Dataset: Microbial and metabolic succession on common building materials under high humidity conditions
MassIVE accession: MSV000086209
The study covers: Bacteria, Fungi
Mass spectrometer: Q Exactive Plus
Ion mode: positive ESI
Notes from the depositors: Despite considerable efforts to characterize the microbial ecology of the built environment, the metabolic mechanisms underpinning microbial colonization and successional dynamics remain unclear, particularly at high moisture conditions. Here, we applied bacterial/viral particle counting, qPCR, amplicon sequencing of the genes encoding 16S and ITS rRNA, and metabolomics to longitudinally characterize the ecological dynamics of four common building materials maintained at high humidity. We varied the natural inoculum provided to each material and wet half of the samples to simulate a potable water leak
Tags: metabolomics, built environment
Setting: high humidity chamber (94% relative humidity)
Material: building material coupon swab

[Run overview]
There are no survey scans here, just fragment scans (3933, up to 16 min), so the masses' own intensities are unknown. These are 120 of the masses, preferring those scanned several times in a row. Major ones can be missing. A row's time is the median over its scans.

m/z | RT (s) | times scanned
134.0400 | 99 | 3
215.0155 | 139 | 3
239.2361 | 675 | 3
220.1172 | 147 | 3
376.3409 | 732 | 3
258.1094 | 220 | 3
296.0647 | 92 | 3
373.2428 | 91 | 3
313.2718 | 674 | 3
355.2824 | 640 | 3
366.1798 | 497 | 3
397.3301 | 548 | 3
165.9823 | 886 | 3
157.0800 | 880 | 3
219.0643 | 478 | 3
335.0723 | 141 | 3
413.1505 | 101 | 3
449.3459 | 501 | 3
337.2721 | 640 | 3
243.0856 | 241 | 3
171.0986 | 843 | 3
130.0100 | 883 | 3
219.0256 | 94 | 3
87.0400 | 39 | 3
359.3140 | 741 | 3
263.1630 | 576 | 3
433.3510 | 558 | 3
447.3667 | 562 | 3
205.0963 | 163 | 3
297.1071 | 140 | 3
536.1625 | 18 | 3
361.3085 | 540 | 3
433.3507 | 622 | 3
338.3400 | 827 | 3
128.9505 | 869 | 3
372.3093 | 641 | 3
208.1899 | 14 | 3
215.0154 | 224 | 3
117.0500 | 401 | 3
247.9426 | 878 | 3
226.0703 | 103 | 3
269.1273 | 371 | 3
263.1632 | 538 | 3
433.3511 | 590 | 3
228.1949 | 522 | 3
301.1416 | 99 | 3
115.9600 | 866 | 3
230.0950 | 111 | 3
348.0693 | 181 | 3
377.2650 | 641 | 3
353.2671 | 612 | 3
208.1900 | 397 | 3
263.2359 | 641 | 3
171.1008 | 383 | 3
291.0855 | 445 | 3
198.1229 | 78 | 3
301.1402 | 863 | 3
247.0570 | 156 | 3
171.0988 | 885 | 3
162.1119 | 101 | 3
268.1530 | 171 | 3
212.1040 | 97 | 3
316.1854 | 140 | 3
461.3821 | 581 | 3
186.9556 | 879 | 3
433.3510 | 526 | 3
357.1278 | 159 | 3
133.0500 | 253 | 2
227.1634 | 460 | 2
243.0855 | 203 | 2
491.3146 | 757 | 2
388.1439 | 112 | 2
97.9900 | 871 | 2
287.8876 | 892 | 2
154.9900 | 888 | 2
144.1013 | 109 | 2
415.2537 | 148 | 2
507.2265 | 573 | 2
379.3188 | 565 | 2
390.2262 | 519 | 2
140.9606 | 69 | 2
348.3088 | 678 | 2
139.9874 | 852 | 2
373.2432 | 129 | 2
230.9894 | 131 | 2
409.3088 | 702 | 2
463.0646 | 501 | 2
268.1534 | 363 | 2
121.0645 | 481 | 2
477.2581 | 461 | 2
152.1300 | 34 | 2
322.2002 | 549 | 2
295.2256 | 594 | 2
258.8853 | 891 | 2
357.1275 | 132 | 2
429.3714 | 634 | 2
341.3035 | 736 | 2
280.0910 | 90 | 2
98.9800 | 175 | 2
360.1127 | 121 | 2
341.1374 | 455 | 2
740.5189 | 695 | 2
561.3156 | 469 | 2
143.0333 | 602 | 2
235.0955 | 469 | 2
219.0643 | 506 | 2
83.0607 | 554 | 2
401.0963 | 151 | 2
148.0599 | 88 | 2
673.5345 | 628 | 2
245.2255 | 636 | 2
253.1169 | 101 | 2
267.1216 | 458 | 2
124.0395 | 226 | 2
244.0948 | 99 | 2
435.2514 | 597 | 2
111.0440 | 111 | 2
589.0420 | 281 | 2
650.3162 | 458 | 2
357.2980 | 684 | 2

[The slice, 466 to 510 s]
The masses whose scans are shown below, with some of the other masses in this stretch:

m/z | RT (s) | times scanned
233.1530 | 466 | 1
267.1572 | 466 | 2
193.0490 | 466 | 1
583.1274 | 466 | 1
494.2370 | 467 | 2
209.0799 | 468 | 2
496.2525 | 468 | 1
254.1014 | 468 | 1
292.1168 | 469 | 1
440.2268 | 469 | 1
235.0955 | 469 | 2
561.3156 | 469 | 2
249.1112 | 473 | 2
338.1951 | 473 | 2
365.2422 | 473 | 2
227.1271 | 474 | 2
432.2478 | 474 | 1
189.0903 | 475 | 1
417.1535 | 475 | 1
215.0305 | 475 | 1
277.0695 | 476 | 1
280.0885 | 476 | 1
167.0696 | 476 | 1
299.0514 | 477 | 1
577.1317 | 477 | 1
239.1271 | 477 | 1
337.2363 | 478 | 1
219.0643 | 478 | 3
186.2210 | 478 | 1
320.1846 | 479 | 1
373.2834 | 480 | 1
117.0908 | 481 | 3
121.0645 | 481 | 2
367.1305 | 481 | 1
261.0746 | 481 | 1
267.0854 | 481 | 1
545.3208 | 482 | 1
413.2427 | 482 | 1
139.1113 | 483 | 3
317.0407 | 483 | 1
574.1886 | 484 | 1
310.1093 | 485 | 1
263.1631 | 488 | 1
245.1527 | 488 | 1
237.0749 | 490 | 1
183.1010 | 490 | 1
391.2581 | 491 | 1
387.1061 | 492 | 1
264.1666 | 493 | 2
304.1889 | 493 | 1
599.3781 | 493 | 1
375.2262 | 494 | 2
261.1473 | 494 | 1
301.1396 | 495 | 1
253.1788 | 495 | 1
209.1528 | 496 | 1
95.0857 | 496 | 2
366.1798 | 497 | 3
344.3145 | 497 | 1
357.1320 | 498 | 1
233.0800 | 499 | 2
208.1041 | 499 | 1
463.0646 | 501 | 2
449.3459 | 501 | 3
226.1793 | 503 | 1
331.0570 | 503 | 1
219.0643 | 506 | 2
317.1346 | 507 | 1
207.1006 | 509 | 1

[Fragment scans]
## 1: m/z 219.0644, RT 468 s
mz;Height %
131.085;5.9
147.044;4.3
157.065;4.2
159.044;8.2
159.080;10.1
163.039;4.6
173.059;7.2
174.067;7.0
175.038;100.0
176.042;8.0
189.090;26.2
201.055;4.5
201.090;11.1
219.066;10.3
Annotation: Composition C12H11O4+; not identified further. (p = 1.00).
Peak assignments: m/z 131.085 C10H11+ (loss of C2O4) | m/z 147.044 C9H7O2+ (loss of C3H4O2) | m/z 157.065 C11H9O+ (loss of CH2O3) | m/z 159.044 C10H7O2+ (loss of C2H4O2) | m/z 163.039 C9H7O3+ (loss of C3H4O) | m/z 173.059 C11H9O2+ (loss of CH2O2) | m/z 175.038 C10H7O3+ (loss of C2H4O) | m/z 201.055 C12H9O3+ (loss of H2O) | m/z 219.066 C12H11O4+ (precursor)

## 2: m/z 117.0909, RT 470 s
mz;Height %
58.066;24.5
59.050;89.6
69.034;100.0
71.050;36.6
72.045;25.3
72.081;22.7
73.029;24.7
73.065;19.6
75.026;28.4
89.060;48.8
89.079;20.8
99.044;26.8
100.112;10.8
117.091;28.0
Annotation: Composition C6H13O2+; not identified further. (p = 0.97).
Peak assignments: m/z 59.050 C3H7O+ (loss of C3H6O) | m/z 69.034 C4H5O+ | m/z 71.050 C4H7O+ (loss of C2H6O) | m/z 73.029 C3H5O2+ (loss of C3H8) | m/z 73.065 C4H9O+ (loss of C2H4O) | m/z 89.060 C4H9O2+ (loss of C2H4) | m/z 117.091 C6H13O2+ (precursor)

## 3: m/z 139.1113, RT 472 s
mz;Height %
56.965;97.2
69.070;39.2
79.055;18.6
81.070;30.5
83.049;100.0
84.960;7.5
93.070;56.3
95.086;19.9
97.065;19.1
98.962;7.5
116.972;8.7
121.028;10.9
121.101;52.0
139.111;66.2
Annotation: Composition C9H15O+; not identified further. (p = 1.00).
Peak assignments: m/z 69.070 C5H9+ (loss of C4H6O) | m/z 79.055 C6H7+ (loss of C3H8O) | m/z 81.070 C6H9+ (loss of C3H6O) | m/z 83.049 C5H7O+ (loss of C4H8) | m/z 93.070 C7H9+ (loss of C2H6O) | m/z 95.086 C7H11+ (loss of C2H4O) | m/z 97.065 C6H9O+ (loss of C3H6) | m/z 121.101 C9H13+ (loss of H2O) | m/z 139.111 C9H15O+ (precursor)

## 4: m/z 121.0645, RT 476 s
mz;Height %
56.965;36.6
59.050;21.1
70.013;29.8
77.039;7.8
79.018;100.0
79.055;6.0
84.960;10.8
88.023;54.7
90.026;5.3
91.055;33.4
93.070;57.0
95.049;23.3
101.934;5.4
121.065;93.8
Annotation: Composition C8H9O+; not identified further. (p = 0.97).
Peak assignments: m/z 77.039 C6H5+ (loss of C2H4O) | m/z 79.018 C5H3O+ (loss of C3H6) | m/z 79.055 C6H7+ (loss of C2H2O) | m/z 91.055 C7H7+ (loss of CH2O) | m/z 93.070 C7H9+ (loss of CO) | m/z 95.049 C6H7O+ (loss of C2H2) | m/z 121.065 C8H9O+ (precursor)

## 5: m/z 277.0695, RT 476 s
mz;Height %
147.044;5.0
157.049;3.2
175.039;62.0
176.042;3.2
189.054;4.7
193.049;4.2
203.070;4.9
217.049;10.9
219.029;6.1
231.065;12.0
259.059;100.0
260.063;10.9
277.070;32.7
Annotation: C14H13O6+; most likely C14H12O6 as [M+H]+. No structure assigned. (p = 0.96).
Peak assignments: m/z 147.044 C9H7O2+ (loss of C5H6O4) | m/z 175.039 C10H7O3+ (loss of C4H6O3) | m/z 189.054 C11H9O3+ (loss of C3H4O3) | m/z 193.049 C10H9O4+ (loss of C4H4O2) | m/z 203.070 C12H11O3+ (loss of C2H2O3) | m/z 217.049 C12H9O4+ (loss of C2H4O2) | m/z 219.029 C11H7O5+ (loss of C3H6O) | m/z 231.065 C13H11O4+ (loss of CH2O2) | m/z 259.059 C14H11O5+ (loss of H2O) | m/z 277.070 C14H13O6+ (precursor)

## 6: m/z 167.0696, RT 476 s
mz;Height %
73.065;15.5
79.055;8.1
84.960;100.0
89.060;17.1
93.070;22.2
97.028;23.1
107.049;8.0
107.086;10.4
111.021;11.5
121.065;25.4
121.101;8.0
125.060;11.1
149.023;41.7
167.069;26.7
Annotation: C9H11O3+; most likely C9H10O3 as [M+H]+. No structure assigned.

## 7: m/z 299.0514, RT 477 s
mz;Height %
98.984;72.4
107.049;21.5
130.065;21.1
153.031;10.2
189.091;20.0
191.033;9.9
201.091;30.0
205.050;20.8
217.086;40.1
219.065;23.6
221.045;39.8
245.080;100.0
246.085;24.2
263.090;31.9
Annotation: Comes out with scan 5, and together they fit one molecule, C14H12O6, as [M+H]+ there and [M+Na]+ here. The ion is then C14H12NaO6+.

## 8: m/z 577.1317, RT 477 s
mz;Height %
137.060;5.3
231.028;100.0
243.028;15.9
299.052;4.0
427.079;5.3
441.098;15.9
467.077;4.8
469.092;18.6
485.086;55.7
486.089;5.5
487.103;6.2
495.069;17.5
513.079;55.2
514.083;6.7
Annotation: C30H25O12+; most likely C30H24O12 as [M+H]+. No structure assigned. (p = 0.87).
Peak assignments: m/z 137.060 C8H9O2+ | m/z 231.028 C12H7O5+ | m/z 243.028 C13H7O5+ | m/z 427.079 C25H15O7+ (loss of C5H10O5) | m/z 441.098 C26H17O7+ (loss of C4H8O5) | m/z 467.077 C27H15O8+ | m/z 469.092 C27H17O8+ (loss of C3H8O4) | m/z 485.086 C27H17O9+ (loss of C3H8O3) | m/z 487.103 C27H19O9+ (loss of C3H6O3) | m/z 495.069 C28H15O9+ | m/z 513.079 C28H17O10+

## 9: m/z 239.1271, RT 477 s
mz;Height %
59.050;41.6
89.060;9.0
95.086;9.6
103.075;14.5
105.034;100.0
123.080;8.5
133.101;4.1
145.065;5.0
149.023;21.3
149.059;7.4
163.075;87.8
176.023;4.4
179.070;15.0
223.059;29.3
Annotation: C13H19O4+; most likely C13H18O4 as [M+H]+. No structure assigned. (p = 0.94).
Possible structures for C13H18O4 [M+H]+ (probability): 2-[2-(2-methoxyethoxy)ethoxy]-1-phenylethanone, COCCOCCOCC(=O)c1ccccc1, p=14% | 1-(2-hydroxypropoxy)propan-2-yl benzoate, CC(O)COCC(C)OC(=O)c1ccccc1, p=9% | none of these, p=77%
Peak assignments: m/z 59.050 C3H7O+ (loss of C10H12O3) | m/z 89.060 C4H9O2+ (loss of C9H10O2) | m/z 95.086 C7H11+ (loss of C6H8O4) | m/z 103.075 C5H11O2+ (loss of C8H8O2) | m/z 105.034 C7H5O+ (loss of C6H14O3) | m/z 123.080 C8H11O+ (loss of C5H8O3) | m/z 133.101 C10H13+ (loss of C3H6O4) | m/z 145.065 C10H9O+ | m/z 149.059 C9H9O2+ (loss of C4H10O2) | m/z 163.075 C10H11O2+ (loss of C3H8O2) | m/z 179.070 C10H11O3+ (loss of C3H8O)

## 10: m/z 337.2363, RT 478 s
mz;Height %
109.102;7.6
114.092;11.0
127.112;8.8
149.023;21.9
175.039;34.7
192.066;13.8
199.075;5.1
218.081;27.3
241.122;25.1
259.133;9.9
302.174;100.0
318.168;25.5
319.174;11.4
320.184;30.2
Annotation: C20H33O4+; most likely C20H32O4 as [M+H]+. No structure assigned. Much of the strong signal is not assigned to this ion.

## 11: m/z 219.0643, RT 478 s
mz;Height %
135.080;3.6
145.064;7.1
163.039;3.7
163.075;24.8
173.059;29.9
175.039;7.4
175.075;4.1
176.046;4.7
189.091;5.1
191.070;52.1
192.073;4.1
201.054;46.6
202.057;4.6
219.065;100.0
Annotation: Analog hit: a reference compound | Cc1oc(=O)c2c(O)cc(O)c(C=O)c2c1C | [M+H]+ | delta -15.9949 | -O. Ion C12H11O4+, neutral C12H10O4. Most simply one oxygen fewer (a deoxy form), position undetermined. The formula is firmer than the structure.
Peak assignments: m/z 135.080 C9H11O+ (loss of C3O3) | m/z 145.064 C10H9O+ (loss of C2H2O3) | m/z 163.039 C9H7O3+ (loss of C3H4O) | m/z 163.075 C10H11O2+ (loss of C2O2) | m/z 173.059 C11H9O2+ (loss of CH2O2) | m/z 175.039 C10H7O3+ (loss of C2H4O) | m/z 175.075 C11H11O2+ (loss of CO2) | m/z 191.070 C11H11O3+ (loss of CO) | m/z 201.054 C12H9O3+ (loss of H2O) | m/z 219.065 C12H11O4+ (precursor)

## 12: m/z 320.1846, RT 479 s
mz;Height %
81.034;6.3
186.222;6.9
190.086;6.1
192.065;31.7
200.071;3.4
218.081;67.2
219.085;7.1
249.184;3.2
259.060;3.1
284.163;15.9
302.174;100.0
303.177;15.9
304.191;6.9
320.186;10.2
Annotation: Composition C18H26NO4+; not identified further. (p = 0.99).
Peak assignments: m/z 81.034 C5H5O+ | m/z 190.086 C11H12NO2+ (loss of C7H14O2) | m/z 192.065 C10H10NO3+ (loss of C8H16O) | m/z 218.081 C12H12NO3+ (loss of C6H14O) | m/z 284.163 C18H22NO2+ (loss of 2 H2O) | m/z 302.174 C18H24NO3+ (loss of H2O) | m/z 320.186 C18H26NO4+ (precursor)

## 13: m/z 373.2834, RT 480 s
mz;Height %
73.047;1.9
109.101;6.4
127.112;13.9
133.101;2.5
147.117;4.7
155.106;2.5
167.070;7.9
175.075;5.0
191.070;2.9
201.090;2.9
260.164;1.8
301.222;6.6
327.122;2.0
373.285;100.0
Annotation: Tentative composition C23H37N2O2+. (p = 0.68).
Peak assignments: m/z 109.101 C8H13+ | m/z 127.112 C8H15O+ | m/z 133.101 C10H13+ | m/z 147.117 C11H15+ | m/z 155.106 C9H15O2+ | m/z 175.075 C11H11O2+ (loss of C12H26N2) | m/z 201.090 C13H13O2+ (loss of C10H24N2) | m/z 260.164 C16H22NO2+ (loss of C7H15N) | m/z 373.285 C23H37N2O2+ (precursor)

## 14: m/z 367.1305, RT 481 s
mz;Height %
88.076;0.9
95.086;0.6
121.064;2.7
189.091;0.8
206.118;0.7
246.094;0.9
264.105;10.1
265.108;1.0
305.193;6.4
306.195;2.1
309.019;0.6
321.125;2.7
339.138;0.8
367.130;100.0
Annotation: Neutral losses: CH2O2 to 321.125. By mass alone: 95.086 C7H11+, 88.076 C4H10NO+.

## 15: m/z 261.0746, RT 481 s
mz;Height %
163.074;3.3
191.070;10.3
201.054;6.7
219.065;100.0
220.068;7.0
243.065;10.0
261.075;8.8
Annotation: Composition C14H13O5+; not identified further. (p = 0.99).
Peak assignments: m/z 191.070 C11H11O3+ (loss of C3H2O2) | m/z 201.054 C12H9O3+ (loss of C2H4O2) | m/z 219.065 C12H11O4+ (loss of C2H2O) | m/z 243.065 C14H11O4+ (loss of H2O) | m/z 261.075 C14H13O5+ (precursor)

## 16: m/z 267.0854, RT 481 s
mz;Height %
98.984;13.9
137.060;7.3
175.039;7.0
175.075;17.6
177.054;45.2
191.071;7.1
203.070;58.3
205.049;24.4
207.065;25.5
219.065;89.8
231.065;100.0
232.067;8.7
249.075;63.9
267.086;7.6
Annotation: Composition C13H15O6+; not identified further. (p = 1.00).
Peak assignments: m/z 137.060 C8H9O2+ (loss of C5H6O4) | m/z 175.039 C10H7O3+ (loss of C3H8O3) | m/z 175.075 C11H11O2+ (loss of C2H4O4) | m/z 177.054 C10H9O3+ (loss of C3H6O3) | m/z 191.071 C11H11O3+ (loss of C2H4O3) | m/z 203.070 C12H11O3+ (loss of CH2O2 + H2O) | m/z 205.049 C11H9O4+ (loss of C2H6O2) | m/z 207.065 C11H11O4+ (loss of C2H4O2) | m/z 219.065 C12H11O4+ (loss of CH4O2) | m/z 231.065 C13H11O4+ (loss of 2 H2O) | m/z 249.075 C13H13O5+ (loss of H2O) | m/z 267.086 C13H15O6+ (precursor)

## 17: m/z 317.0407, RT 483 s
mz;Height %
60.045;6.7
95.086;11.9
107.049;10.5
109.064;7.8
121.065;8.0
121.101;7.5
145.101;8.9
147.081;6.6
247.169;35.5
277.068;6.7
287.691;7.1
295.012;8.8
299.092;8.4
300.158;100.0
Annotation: By mass alone: 121.101 C9H13+, 121.065 C8H9O+, 107.049 C7H7O+, 95.086 C7H11+, 60.045 C2H6NO+.

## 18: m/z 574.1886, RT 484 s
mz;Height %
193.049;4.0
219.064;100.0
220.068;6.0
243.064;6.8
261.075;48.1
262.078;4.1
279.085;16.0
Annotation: Tentative composition C28H32NO12+. (p = 0.58).
Peak assignments: m/z 193.049 C10H9O4+ | m/z 219.064 C12H11O4+ | m/z 243.064 C14H11O4+ | m/z 261.075 C14H13O5+ | m/z 279.085 C14H15O6+

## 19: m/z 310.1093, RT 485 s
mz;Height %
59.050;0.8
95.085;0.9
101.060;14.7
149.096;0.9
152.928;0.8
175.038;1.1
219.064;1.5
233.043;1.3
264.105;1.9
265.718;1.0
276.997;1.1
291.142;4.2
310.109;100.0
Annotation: Neutral losses: CH2O2 to 264.105. Formula candidates: C15H20NO4S+, score 0.68. The first would be C15H19NO4S as [M+H]+. Assuming C15H20NO4S+: peaks explained: 264.105 C14H18NO2S+, 219.064 C12H11O4+, 175.038 C10H7O3+, 149.096 C10H13O+, 101.060 C5H9O2+, 95.085 C7H11+, 59.050 C3H7O+.

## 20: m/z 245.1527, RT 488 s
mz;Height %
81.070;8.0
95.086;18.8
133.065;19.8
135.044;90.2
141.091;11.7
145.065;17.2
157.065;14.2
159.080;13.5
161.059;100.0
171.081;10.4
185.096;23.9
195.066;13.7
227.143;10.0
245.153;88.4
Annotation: Composition C16H21O2+; not identified further. (p = 0.99).
Peak assignments: m/z 81.070 C6H9+ (loss of C10H12O2) | m/z 95.086 C7H11+ (loss of C9H10O2) | m/z 133.065 C9H9O+ (loss of C7H12O) | m/z 135.044 C8H7O2+ (loss of C8H14) | m/z 141.091 C8H13O2+ (loss of C8H8) | m/z 145.065 C10H9O+ (loss of C6H12O) | m/z 157.065 C11H9O+ (loss of C5H12O) | m/z 159.080 C11H11O+ (loss of C5H10O) | m/z 161.059 C10H9O2+ (loss of C6H12) | m/z 171.081 C12H11O+ (loss of C4H10O) | m/z 185.096 C13H13O+ (loss of C3H8O) | m/z 227.143 C16H19O+ (loss of H2O) | m/z 245.153 C16H21O2+ (precursor)

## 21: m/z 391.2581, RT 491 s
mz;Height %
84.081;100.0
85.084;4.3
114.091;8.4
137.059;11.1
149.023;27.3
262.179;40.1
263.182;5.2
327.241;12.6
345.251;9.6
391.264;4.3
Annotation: Composition C22H35N2O4+; not identified further. (p = 0.96).
Peak assignments: m/z 84.081 C5H10N+ | m/z 114.091 C6H12NO+ | m/z 137.059 C8H9O2+ | m/z 149.023 C8H5O3+ | m/z 262.179 C16H24NO2+ (loss of C6H11NO2) | m/z 327.241 C21H31N2O+ (loss of CH2O2 + H2O)

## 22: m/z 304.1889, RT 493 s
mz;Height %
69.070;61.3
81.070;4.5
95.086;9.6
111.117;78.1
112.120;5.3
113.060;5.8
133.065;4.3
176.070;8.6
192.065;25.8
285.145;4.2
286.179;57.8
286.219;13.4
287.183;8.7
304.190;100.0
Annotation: Composition C18H26NO3+; not identified further. (p = 0.99).
Peak assignments: m/z 69.070 C5H9+ | m/z 81.070 C6H9+ | m/z 95.086 C7H11+ | m/z 111.117 C8H15+ (loss of C10H11NO3) | m/z 113.060 C6H9O2+ (loss of C12H17NO) | m/z 133.065 C9H9O+ (loss of C9H17NO2) | m/z 176.070 C10H10NO2+ (loss of C8H16O) | m/z 192.065 C10H10NO3+ (loss of C8H16) | m/z 286.179 C18H24NO2+ (loss of H2O) | m/z 304.190 C18H26NO3+ (precursor)

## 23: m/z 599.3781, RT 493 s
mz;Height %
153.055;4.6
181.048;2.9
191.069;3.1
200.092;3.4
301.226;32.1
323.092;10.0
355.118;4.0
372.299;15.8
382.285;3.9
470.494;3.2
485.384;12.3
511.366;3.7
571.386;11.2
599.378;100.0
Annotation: Neutral losses: CO to 571.386. By mass alone: 153.055 C8H9O3+.

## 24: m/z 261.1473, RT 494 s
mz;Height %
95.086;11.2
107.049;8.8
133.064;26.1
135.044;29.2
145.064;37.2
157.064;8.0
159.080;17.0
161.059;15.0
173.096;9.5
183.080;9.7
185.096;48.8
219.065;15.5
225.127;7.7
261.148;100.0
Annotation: Composition C16H21O3+; not identified further. (p = 1.00).
Peak assignments: m/z 95.086 C7H11+ (loss of C9H10O3) | m/z 107.049 C7H7O+ (loss of C9H14O2) | m/z 133.064 C9H9O+ (loss of C7H12O2) | m/z 135.044 C8H7O2+ (loss of C8H14O) | m/z 145.064 C10H9O+ (loss of C6H12O2) | m/z 157.064 C11H9O+ (loss of C5H12O2) | m/z 159.080 C11H11O+ (loss of C5H10O2) | m/z 161.059 C10H9O2+ (loss of C6H12O) | m/z 173.096 C12H13O+ (loss of C4H8O2) | m/z 183.080 C13H11O+ | m/z 185.096 C13H13O+ (loss of C3H8O2) | m/z 225.127 C16H17O+ (loss of 2 H2O) | m/z 261.148 C16H21O3+ (precursor)

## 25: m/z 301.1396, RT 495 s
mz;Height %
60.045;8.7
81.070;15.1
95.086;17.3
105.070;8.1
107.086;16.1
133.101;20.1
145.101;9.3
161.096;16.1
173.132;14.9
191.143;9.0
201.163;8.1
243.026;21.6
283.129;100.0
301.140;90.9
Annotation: C16H22NaO4+; most likely C16H22O4 as [M+Na]+. No structure assigned. (p = 0.98).
Peak assignments: m/z 81.070 C6H9+ | m/z 95.086 C7H11+ | m/z 105.070 C8H9+ (loss of C8H13NaO4) | m/z 107.086 C8H11+ (loss of C8H11NaO4) | m/z 133.101 C10H13+ (loss of C6H9NaO4) | m/z 145.101 C11H13+ (loss of C5H9NaO4) | m/z 161.096 C11H13O+ (loss of C5H9NaO3) | m/z 173.132 C13H17+ (loss of C3H5NaO4) | m/z 191.143 C13H19O+ (loss of C3H3NaO3) | m/z 283.129 C16H20NaO3+ (loss of H2O) | m/z 301.140 C16H22NaO4+ (precursor)

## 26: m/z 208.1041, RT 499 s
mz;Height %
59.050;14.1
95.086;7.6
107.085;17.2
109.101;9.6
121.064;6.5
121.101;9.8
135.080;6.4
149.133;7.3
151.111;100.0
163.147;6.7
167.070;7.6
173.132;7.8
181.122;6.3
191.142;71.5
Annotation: No confident match or formula.

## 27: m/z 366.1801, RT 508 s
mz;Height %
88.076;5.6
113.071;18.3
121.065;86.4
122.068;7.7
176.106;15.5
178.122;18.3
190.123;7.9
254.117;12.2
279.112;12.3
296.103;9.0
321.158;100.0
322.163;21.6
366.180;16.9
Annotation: C21H24N3O3+; most likely C21H23N3O3 as [M+H]+. No structure assigned. (p = 0.97).
Possible structures for C21H23N3O3 [M+H]+ (probability): Brevianamide C, CC(C)C1CC23CCCN2C(=O)C1(C=C1Nc2ccccc2C1=O)NC3=O, p=21% | Brevianamide D, CC(C)C1CC2(C=C3Nc4ccccc4C3=O)NC(=O)C13CCCN3C2=O, p=8% | Brevianamide A, CC1(C)C2CC34CCCN3C(=O)C2(CC12Nc1ccccc1C2=O)N=C4O, p=7% | none of these, p=64%
Peak assignments: m/z 88.076 C4H10NO+ | m/z 113.071 C5H9N2O+ | m/z 121.065 C8H9O+ | m/z 176.106 C11H14NO+ (loss of C10H10N2O2) | m/z 178.122 C11H16NO+ (loss of C10H8N2O2) | m/z 190.123 C12H16NO+ (loss of C9H8N2O2) | m/z 254.117 C16H16NO2+ (loss of C5H8N2O) | m/z 279.112 C17H15N2O2+ (loss of C4H9NO) | m/z 296.103 C16H14N3O3+ (loss of C5H10) | m/z 321.158 C20H21N2O2+ (loss of CH3NO) | m/z 366.180 C21H24N3O3+ (precursor)

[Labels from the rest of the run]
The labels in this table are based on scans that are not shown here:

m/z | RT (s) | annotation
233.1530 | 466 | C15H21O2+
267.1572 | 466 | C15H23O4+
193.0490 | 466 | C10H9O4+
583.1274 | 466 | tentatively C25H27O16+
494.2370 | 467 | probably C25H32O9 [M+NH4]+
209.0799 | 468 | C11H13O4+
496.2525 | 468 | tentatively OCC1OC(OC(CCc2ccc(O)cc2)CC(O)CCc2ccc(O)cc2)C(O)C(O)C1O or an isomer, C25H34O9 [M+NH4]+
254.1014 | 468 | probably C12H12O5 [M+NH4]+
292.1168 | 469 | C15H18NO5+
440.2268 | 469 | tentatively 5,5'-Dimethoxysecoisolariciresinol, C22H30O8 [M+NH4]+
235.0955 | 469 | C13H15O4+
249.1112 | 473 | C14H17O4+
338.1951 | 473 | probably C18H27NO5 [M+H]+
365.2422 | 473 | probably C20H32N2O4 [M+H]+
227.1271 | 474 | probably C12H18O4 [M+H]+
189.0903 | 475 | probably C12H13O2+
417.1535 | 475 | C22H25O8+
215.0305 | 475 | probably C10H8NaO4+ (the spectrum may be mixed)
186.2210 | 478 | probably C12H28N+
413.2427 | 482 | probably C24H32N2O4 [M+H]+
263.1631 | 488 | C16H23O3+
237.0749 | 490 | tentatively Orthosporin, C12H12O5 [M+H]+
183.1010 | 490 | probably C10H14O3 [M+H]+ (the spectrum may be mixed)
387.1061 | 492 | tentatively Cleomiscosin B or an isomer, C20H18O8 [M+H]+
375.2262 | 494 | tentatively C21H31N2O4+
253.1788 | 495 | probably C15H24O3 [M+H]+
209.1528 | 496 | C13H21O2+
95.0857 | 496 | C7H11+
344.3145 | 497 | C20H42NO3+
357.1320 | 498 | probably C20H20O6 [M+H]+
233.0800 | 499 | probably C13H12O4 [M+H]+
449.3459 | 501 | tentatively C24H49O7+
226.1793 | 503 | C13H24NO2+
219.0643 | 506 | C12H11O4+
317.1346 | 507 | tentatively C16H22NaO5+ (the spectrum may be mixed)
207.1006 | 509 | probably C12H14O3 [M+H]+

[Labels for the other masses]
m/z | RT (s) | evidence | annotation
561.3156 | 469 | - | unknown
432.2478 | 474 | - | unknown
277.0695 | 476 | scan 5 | probably C14H12O6 [M+H]+
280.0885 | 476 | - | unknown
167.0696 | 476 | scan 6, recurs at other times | probably C9H10O3 [M+H]+ (perhaps background, or a peak's tail)
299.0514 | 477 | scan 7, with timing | probably [M+Na]+ of the molecule that gives 277.0695 (C14H12O6)
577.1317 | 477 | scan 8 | probably C30H24O12 [M+H]+
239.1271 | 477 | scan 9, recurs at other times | probably C13H18O4 [M+H]+ (perhaps background, or a peak's tail)
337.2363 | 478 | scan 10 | probably C20H32O4 [M+H]+ (the spectrum may be mixed)
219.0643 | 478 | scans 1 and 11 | probably C12H10O4 [M+H]+
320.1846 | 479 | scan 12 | C18H26NO4+
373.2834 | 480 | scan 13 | tentatively C23H37N2O2+
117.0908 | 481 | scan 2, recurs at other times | C6H13O2+ (perhaps background, or a peak's tail)
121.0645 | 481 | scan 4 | C8H9O+
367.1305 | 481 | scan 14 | unknown
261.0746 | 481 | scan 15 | C14H13O5+
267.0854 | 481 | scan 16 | C13H15O6+
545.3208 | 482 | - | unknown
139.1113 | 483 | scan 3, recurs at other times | C9H15O+ (perhaps background, or a peak's tail)
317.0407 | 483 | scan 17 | unknown
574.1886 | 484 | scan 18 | tentatively C28H32NO12+
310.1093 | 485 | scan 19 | unknown
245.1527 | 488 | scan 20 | C16H21O2+
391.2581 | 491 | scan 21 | C22H35N2O4+
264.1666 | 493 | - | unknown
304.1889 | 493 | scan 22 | C18H26NO3+
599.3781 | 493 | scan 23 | unknown
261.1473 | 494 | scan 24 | C16H21O3+
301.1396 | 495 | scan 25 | probably C16H22O4 [M+Na]+
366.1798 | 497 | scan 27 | probably C21H23N3O3 [M+H]+
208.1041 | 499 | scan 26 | unknown
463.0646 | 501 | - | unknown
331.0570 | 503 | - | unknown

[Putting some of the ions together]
- At 476 s, 2 masses probably come from one molecule, C14H12O6: 277.0695 [M+H]+ and 299.0514 [M+Na]+.